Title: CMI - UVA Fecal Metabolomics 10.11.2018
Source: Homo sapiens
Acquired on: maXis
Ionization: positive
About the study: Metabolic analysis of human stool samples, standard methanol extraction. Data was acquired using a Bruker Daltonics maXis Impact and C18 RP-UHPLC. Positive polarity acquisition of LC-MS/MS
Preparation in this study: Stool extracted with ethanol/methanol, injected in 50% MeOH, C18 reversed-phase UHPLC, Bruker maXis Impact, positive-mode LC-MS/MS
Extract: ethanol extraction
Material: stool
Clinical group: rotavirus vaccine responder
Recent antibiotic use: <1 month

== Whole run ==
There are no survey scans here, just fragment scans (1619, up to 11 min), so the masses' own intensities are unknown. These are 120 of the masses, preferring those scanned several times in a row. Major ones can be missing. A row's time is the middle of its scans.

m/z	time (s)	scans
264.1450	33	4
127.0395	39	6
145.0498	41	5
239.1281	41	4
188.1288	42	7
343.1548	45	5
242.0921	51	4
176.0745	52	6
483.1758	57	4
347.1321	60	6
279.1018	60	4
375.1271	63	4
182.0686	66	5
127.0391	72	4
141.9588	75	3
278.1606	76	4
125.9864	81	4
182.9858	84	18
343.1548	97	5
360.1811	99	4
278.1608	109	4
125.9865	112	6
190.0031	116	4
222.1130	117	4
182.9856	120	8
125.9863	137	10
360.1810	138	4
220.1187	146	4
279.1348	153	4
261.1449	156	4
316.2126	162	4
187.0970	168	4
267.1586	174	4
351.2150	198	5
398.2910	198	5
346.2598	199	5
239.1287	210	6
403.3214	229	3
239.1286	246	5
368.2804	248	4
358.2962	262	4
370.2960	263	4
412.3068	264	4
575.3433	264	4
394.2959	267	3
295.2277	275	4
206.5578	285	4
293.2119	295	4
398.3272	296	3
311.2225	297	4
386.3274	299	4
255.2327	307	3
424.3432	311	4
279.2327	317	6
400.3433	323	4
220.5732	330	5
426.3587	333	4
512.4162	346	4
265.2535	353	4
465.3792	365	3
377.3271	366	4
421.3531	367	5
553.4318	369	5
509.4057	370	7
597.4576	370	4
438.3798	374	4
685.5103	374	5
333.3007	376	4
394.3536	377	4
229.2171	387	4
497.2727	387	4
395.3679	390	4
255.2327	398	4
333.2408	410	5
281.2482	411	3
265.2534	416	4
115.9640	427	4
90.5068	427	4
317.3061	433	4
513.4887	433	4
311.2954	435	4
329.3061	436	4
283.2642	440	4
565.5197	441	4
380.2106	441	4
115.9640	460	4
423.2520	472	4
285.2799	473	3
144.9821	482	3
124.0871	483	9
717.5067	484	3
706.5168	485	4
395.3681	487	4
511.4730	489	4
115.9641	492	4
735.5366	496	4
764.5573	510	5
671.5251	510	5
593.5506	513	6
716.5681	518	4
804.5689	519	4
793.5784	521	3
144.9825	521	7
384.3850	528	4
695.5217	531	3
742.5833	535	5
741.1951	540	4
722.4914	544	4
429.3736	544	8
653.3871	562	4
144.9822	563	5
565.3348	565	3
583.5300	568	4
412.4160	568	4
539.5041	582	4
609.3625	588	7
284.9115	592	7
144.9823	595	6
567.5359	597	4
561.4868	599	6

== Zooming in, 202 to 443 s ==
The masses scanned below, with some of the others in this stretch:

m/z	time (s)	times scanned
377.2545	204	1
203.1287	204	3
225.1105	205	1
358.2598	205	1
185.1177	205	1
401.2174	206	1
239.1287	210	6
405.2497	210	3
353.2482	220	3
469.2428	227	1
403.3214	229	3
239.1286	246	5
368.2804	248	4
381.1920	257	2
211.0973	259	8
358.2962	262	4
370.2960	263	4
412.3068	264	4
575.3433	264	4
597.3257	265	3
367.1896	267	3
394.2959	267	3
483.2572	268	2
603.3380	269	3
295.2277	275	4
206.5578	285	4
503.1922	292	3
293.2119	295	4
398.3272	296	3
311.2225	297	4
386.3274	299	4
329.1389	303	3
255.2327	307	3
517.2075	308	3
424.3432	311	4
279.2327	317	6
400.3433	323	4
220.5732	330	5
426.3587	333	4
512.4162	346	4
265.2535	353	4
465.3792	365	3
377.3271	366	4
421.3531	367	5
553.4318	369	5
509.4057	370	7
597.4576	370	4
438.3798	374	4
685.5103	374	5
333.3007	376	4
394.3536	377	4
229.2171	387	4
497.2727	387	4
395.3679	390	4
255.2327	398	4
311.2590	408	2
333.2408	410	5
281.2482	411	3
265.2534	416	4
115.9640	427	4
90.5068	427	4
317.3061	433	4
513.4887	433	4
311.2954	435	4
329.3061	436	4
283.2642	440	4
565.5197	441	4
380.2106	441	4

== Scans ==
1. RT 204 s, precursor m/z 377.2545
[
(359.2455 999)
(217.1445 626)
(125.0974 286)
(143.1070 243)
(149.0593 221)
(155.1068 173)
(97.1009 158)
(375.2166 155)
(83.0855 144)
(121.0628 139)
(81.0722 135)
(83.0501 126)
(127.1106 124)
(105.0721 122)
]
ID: Tentative composition C19H37O7+.

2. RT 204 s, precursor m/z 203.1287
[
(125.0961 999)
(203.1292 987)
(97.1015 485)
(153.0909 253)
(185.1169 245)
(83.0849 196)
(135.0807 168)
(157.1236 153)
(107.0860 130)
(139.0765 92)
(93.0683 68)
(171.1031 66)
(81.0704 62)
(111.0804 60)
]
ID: Tentatively COC(=O)CCCCCCCC(=O)O or a related isomer (C10H18O4, [M+H]+). Estimated probability 0.51.
Candidates for C10H18O4 [M+H]+, with the chance of each: COC(=O)CCCCCCCC(=O)O: 37%; Sebacic acid, O=C(O)CCCCCCCCC(=O)O: 9%; not listed: 54%
Fragment ions: 81.0704: C6H9+; 83.0849: C6H11+; 97.1015: C7H13+; 107.0860: C8H11+; 111.0804: C7H11O+ loss of C3H8O3; 125.0961: C8H13O+ loss of C2H6O3; 135.0807: C9H11O+; 153.0909: C9H13O2+; 185.1169: C10H17O3+ loss of H2O; 203.1292: C10H19O4+ precursor

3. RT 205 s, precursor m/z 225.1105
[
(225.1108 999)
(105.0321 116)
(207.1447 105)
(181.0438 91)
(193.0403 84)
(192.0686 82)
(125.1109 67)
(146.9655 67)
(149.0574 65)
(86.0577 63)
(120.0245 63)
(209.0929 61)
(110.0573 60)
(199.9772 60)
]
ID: Comes out with scan 2, and the two masses fit one molecule, C10H18O4, as [M+H]+ there and [M+Na]+ here. So this ion is probably C10H18NaO4+.

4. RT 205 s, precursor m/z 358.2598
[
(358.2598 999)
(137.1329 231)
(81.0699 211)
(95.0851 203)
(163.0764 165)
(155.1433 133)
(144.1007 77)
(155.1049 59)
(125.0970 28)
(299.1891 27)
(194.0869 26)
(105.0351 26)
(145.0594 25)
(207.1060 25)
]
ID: Tentative composition C19H36NO5+. A better scan would help confirm this. Estimated probability 0.78.
Fragment ions: 81.0699: C6H9+; 95.0851: C7H11+; 125.0970: C8H13O+; 137.1329: C10H17+; 155.1433: C10H19O+; 358.2598: C19H36NO5+ precursor

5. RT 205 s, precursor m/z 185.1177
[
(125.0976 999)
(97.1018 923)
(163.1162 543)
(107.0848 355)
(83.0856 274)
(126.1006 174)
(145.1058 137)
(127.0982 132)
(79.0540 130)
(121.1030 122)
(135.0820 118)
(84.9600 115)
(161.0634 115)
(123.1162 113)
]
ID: Appears at about the same time as scan 2, and the two masses fit one molecule, C10H18O4, as [M+H]+ there and [M+H-H2O]+ here. That would make the ion C10H17O3+.

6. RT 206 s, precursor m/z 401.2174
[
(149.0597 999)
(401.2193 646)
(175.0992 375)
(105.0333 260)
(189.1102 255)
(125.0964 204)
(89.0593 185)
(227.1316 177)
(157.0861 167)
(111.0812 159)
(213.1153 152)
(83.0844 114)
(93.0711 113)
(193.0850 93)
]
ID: Tentative composition C20H33O8+. A better scan would help confirm this. Estimated probability 0.90.
Fragment ions: 89.0593: C4H9O2+; 105.0333: C7H5O+; 111.0812: C7H11O+; 125.0964: C8H13O+; 149.0597: C9H9O2+; 157.0861: C8H13O3+; 193.0850: C11H13O3+

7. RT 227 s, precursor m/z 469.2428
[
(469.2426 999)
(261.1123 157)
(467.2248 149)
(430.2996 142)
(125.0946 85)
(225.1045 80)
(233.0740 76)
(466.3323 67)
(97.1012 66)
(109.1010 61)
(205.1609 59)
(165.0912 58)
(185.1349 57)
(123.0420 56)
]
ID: Fragments with one fitting formula: 165.0912 C10H13O2+, 109.1010 C8H13+, 97.1012 C7H13+. No formula scored well. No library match.

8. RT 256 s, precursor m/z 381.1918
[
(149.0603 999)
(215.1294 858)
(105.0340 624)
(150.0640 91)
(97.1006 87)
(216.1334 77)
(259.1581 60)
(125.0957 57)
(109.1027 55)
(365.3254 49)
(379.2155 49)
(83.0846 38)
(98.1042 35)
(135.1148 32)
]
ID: Tentative composition C20H29O7+. A better scan would help confirm this. Estimated probability 0.78.
Fragment ions: 97.1006: C7H13+; 105.0340: C7H5O+; 125.0957: C8H13O+; 149.0603: C9H9O2+

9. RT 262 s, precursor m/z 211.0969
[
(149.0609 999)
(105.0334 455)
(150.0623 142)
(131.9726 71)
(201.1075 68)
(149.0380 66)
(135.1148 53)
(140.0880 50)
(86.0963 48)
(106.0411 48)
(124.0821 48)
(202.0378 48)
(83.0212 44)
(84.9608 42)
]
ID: Composition C11H15O4+; not identified further. A better scan would help confirm this.

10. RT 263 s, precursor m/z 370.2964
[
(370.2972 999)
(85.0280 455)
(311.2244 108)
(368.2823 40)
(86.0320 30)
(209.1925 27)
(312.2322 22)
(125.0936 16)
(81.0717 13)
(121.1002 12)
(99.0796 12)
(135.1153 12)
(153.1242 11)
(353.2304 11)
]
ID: Composition C21H40NO4+; not identified further. A better scan would help confirm this. Estimated probability 0.96.
Fragment ions: 85.0280: C4H5O2+; 370.2972: C21H40NO4+ precursor

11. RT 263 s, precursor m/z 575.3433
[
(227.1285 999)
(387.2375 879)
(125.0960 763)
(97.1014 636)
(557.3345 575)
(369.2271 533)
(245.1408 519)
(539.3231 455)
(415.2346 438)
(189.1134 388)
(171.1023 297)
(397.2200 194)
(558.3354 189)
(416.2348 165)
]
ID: Tentative composition C29H51O11+.
Fragment ions: 97.1014: C7H13+; 125.0960: C8H13O+; 171.1023: C9H15O3+; 227.1285: C12H19O4+; 369.2271: C20H33O6+; 387.2375: C20H35O7+; 539.3231: C29H47O9+ loss of 2 H2O

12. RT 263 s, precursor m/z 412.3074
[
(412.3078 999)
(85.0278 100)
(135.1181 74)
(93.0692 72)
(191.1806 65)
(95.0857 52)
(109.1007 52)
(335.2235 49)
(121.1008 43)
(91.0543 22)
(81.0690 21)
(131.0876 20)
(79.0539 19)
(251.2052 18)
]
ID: Tentative composition C23H42NO5+. Estimated probability 0.68.
Fragment ions: 79.0539: C6H7+; 81.0690: C6H9+; 85.0278: C4H5O2+; 91.0543: C7H7+; 93.0692: C7H9+; 95.0857: C7H11+; 109.1007: C8H13+; 121.1008: C9H13+; 412.3078: C23H42NO5+ precursor

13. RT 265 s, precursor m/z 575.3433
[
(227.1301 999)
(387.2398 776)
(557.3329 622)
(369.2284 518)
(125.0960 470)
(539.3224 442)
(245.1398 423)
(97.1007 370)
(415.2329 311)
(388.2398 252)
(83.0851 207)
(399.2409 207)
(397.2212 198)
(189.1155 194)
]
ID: Tentative composition C29H51O11+. A better scan would help confirm this.

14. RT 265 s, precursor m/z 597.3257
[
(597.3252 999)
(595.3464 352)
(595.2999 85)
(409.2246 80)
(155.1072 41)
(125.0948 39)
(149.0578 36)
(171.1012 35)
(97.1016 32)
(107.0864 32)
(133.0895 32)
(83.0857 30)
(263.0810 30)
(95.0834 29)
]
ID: Composition C29H50NaO11+; not identified further. This ion alone may not settle the call.

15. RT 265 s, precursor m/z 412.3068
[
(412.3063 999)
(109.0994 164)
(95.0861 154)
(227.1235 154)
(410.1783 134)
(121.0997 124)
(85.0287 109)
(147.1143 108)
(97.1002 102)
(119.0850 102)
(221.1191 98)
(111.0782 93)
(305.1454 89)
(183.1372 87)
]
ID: Tentative composition C23H42NO5+.

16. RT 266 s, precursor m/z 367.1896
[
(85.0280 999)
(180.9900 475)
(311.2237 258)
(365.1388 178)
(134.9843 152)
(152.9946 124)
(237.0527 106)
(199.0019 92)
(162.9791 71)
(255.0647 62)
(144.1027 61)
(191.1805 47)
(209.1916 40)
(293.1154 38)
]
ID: C16H32O7P+; most likely C16H31O7P as [M+H]+. No structure assigned. Estimated probability 0.73.
Fragment ions: 85.0280: C4H5O2+; 134.9843: C3H4O4P+; 152.9946: C3H6O5P+; 162.9791: C4H4O5P+; 180.9900: C4H6O6P+; 237.0527: C8H14O6P+

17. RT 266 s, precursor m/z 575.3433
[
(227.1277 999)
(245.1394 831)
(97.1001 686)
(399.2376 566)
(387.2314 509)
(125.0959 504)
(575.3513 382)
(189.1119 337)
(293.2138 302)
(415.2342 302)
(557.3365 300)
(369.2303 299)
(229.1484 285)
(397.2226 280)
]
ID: Tentative composition C29H51O11+. A better scan would help confirm this.

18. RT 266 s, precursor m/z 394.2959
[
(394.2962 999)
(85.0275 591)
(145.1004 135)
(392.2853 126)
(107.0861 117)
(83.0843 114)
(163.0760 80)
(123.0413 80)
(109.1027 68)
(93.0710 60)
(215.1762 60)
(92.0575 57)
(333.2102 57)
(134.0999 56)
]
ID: Tentative composition C23H40NO4+. Estimated probability 0.79.
Fragment ions: 85.0275: C4H5O2+; 107.0861: C8H11+; 145.1004: C11H13+; 163.0760: C10H11O2+; 394.2962: C23H40NO4+ precursor

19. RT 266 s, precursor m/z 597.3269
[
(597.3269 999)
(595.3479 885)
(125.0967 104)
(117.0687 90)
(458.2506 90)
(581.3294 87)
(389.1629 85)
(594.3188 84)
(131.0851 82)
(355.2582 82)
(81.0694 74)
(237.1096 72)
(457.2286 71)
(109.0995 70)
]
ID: Tentative composition C29H50NaO11+. This ion alone may not settle the call.

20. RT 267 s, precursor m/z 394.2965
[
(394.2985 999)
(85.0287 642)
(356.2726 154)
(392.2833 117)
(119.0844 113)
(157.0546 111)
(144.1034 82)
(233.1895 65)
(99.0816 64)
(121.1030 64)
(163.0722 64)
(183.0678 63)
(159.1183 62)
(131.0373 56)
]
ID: Fragments with one fitting formula: 85.0287 C4H5O2+. No formula scored well. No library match.

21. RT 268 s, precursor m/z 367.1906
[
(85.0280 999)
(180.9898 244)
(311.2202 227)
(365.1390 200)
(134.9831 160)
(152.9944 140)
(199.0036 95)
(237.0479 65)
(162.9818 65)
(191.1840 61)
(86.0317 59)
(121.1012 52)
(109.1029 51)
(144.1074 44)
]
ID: Fragments with one fitting formula: 121.1012 C9H13+, 85.0280 C4H5O2+. No formula scored well. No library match.

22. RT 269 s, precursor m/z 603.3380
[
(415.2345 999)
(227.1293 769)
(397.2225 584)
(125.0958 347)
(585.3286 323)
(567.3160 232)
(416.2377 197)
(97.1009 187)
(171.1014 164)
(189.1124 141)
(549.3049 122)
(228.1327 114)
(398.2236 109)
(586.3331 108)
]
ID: Composition C30H51O12+; not identified further. Estimated probability 0.99.
Fragment ions: 97.1009: C7H13+; 125.0958: C8H13O+; 171.1014: C9H15O3+; 189.1124: C9H17O4+; 397.2225: C21H33O7+; 549.3049: C30H45O9+ loss of 3 H2O; 567.3160: C30H47O10+ loss of 2 H2O; 585.3286: C30H49O11+ loss of H2O

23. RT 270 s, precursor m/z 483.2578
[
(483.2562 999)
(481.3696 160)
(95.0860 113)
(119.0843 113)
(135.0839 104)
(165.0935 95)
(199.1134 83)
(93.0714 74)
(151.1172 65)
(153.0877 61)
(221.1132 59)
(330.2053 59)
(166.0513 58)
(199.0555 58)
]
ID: Composition C23H40NaO9+; not identified further. This ion alone may not settle the call.

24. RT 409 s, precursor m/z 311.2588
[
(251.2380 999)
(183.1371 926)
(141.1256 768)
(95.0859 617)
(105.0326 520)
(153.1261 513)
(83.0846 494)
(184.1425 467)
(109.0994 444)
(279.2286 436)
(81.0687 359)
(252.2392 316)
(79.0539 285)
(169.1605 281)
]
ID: Composition C19H35O3+; not identified further.

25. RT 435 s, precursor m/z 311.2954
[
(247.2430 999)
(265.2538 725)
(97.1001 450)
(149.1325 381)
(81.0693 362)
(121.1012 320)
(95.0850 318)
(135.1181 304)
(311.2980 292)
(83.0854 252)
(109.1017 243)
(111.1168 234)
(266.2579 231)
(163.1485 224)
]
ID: C20H39O2+; most likely C20H38O2 as [M+H]+. No structure assigned. Estimated probability 0.96. Class: Fatty Acyls.
Fragment ions: 81.0693: C6H9+; 83.0854: C6H11+; 95.0850: C7H11+; 109.1017: C8H13+; 111.1168: C8H15+; 121.1012: C9H13+; 149.1325: C11H17+; 163.1485: C12H19+; 247.2430: C18H31+; 311.2980: C20H39O2+ precursor

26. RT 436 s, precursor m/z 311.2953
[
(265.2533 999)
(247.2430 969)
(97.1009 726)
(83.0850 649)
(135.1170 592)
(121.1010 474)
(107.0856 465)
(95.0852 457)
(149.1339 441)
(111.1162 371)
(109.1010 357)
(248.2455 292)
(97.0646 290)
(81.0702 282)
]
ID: C20H39O2+; most likely C20H38O2 as [M+H]+. No structure assigned. Estimated probability 0.96. Class: Fatty Acyls.
Fragment ions: 81.0702: C6H9+; 83.0850: C6H11+; 95.0852: C7H11+; 97.0646: C6H9O+; 97.1009: C7H13+; 107.0856: C8H11+; 109.1010: C8H13+; 111.1162: C8H15+; 121.1010: C9H13+; 135.1170: C10H15+; 247.2430: C18H31+; 265.2533: C18H33O+ loss of C2H6O

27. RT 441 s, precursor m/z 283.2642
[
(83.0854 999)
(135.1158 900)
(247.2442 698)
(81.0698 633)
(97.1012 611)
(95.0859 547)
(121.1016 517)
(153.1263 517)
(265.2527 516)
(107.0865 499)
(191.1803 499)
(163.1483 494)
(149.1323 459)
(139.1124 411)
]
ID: Composition C18H35O2+; not identified further. Estimated probability 1.00.
Fragment ions: 81.0698: C6H9+; 83.0854: C6H11+; 95.0859: C7H11+; 97.1012: C7H13+; 107.0865: C8H11+; 121.1016: C9H13+; 135.1158: C10H15+; 139.1124: C9H15O+; 149.1323: C11H17+; 265.2527: C18H33O+ loss of H2O

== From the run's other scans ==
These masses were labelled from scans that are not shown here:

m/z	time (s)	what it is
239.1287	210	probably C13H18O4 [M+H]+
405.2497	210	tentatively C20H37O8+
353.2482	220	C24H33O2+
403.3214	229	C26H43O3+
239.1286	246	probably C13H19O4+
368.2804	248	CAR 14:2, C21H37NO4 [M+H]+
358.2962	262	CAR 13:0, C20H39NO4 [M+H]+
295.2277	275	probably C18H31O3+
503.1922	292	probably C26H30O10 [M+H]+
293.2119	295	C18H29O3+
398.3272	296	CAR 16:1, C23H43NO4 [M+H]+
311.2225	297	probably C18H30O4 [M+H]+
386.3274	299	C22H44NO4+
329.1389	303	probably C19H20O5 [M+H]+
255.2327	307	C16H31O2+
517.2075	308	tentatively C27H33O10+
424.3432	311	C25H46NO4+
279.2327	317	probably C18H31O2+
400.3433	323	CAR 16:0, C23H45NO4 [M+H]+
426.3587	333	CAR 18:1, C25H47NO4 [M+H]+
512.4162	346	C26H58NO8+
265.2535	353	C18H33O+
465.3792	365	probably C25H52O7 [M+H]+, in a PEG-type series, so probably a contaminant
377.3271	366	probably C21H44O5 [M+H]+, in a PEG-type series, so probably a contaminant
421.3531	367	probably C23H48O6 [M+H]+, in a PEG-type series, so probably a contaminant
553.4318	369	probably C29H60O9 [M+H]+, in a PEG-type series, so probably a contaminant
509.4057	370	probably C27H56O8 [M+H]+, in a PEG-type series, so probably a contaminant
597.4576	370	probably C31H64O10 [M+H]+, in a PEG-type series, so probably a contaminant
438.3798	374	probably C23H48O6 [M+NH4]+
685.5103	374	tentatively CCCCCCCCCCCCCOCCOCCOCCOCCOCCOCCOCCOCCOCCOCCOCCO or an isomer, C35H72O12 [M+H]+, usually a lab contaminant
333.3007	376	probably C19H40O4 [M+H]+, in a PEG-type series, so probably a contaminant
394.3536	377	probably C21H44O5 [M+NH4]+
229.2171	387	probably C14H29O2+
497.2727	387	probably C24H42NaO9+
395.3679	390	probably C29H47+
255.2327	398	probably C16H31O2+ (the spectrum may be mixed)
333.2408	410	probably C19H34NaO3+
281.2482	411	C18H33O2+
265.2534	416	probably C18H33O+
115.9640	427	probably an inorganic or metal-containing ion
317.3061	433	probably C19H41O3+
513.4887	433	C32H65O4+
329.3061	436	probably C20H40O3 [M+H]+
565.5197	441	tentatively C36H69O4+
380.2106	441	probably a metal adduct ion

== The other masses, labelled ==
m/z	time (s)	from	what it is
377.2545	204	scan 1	tentatively C19H37O7+
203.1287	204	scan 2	tentatively COC(=O)CCCCCCCC(=O)O or an isomer, C10H18O4 [M+H]+
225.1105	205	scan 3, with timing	probably [M+Na]+ of the molecule that gives 203.1287 (tentatively COC(=O)CCCCCCCC(=O)O or an isomer)
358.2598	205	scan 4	tentatively C19H36NO5+
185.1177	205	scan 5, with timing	probably [M+H-H2O]+ of the molecule that gives 203.1287 (tentatively COC(=O)CCCCCCCC(=O)O or an isomer)
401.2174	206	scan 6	tentatively C20H33O8+
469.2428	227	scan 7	unlabelled
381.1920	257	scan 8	tentatively C20H29O7+
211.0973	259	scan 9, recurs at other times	probably C11H15O4+ (perhaps background, or a peak's tail)
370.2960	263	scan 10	probably C21H40NO4+
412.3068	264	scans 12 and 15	tentatively C23H42NO5+
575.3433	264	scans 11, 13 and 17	tentatively C29H51O11+
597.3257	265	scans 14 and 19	probably C29H50NaO11+
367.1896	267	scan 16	probably C16H31O7P [M+H]+
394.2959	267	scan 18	tentatively C23H40NO4+
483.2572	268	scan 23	probably C23H40NaO9+
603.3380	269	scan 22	C30H51O12+
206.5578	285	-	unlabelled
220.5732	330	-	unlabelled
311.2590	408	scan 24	probably C19H35O3+
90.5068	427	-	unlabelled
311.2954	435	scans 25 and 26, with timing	probably [M+H-H2O]+ of the molecule that gives 329.3061 (C20H40O3)
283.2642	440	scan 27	C18H35O2+

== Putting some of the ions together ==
- At 204 s, 3 masses probably come from one molecule, tentatively COC(=O)CCCCCCCC(=O)O or an isomer (C10H18O4): 203.1287 [M+H]+, 225.1105 [M+Na]+ and 185.1177 [M+H-H2O]+.
- At 436 s, 2 masses probably come from one molecule, C20H40O3: 329.3061 [M+H]+ and 311.2954 [M+H-H2O]+.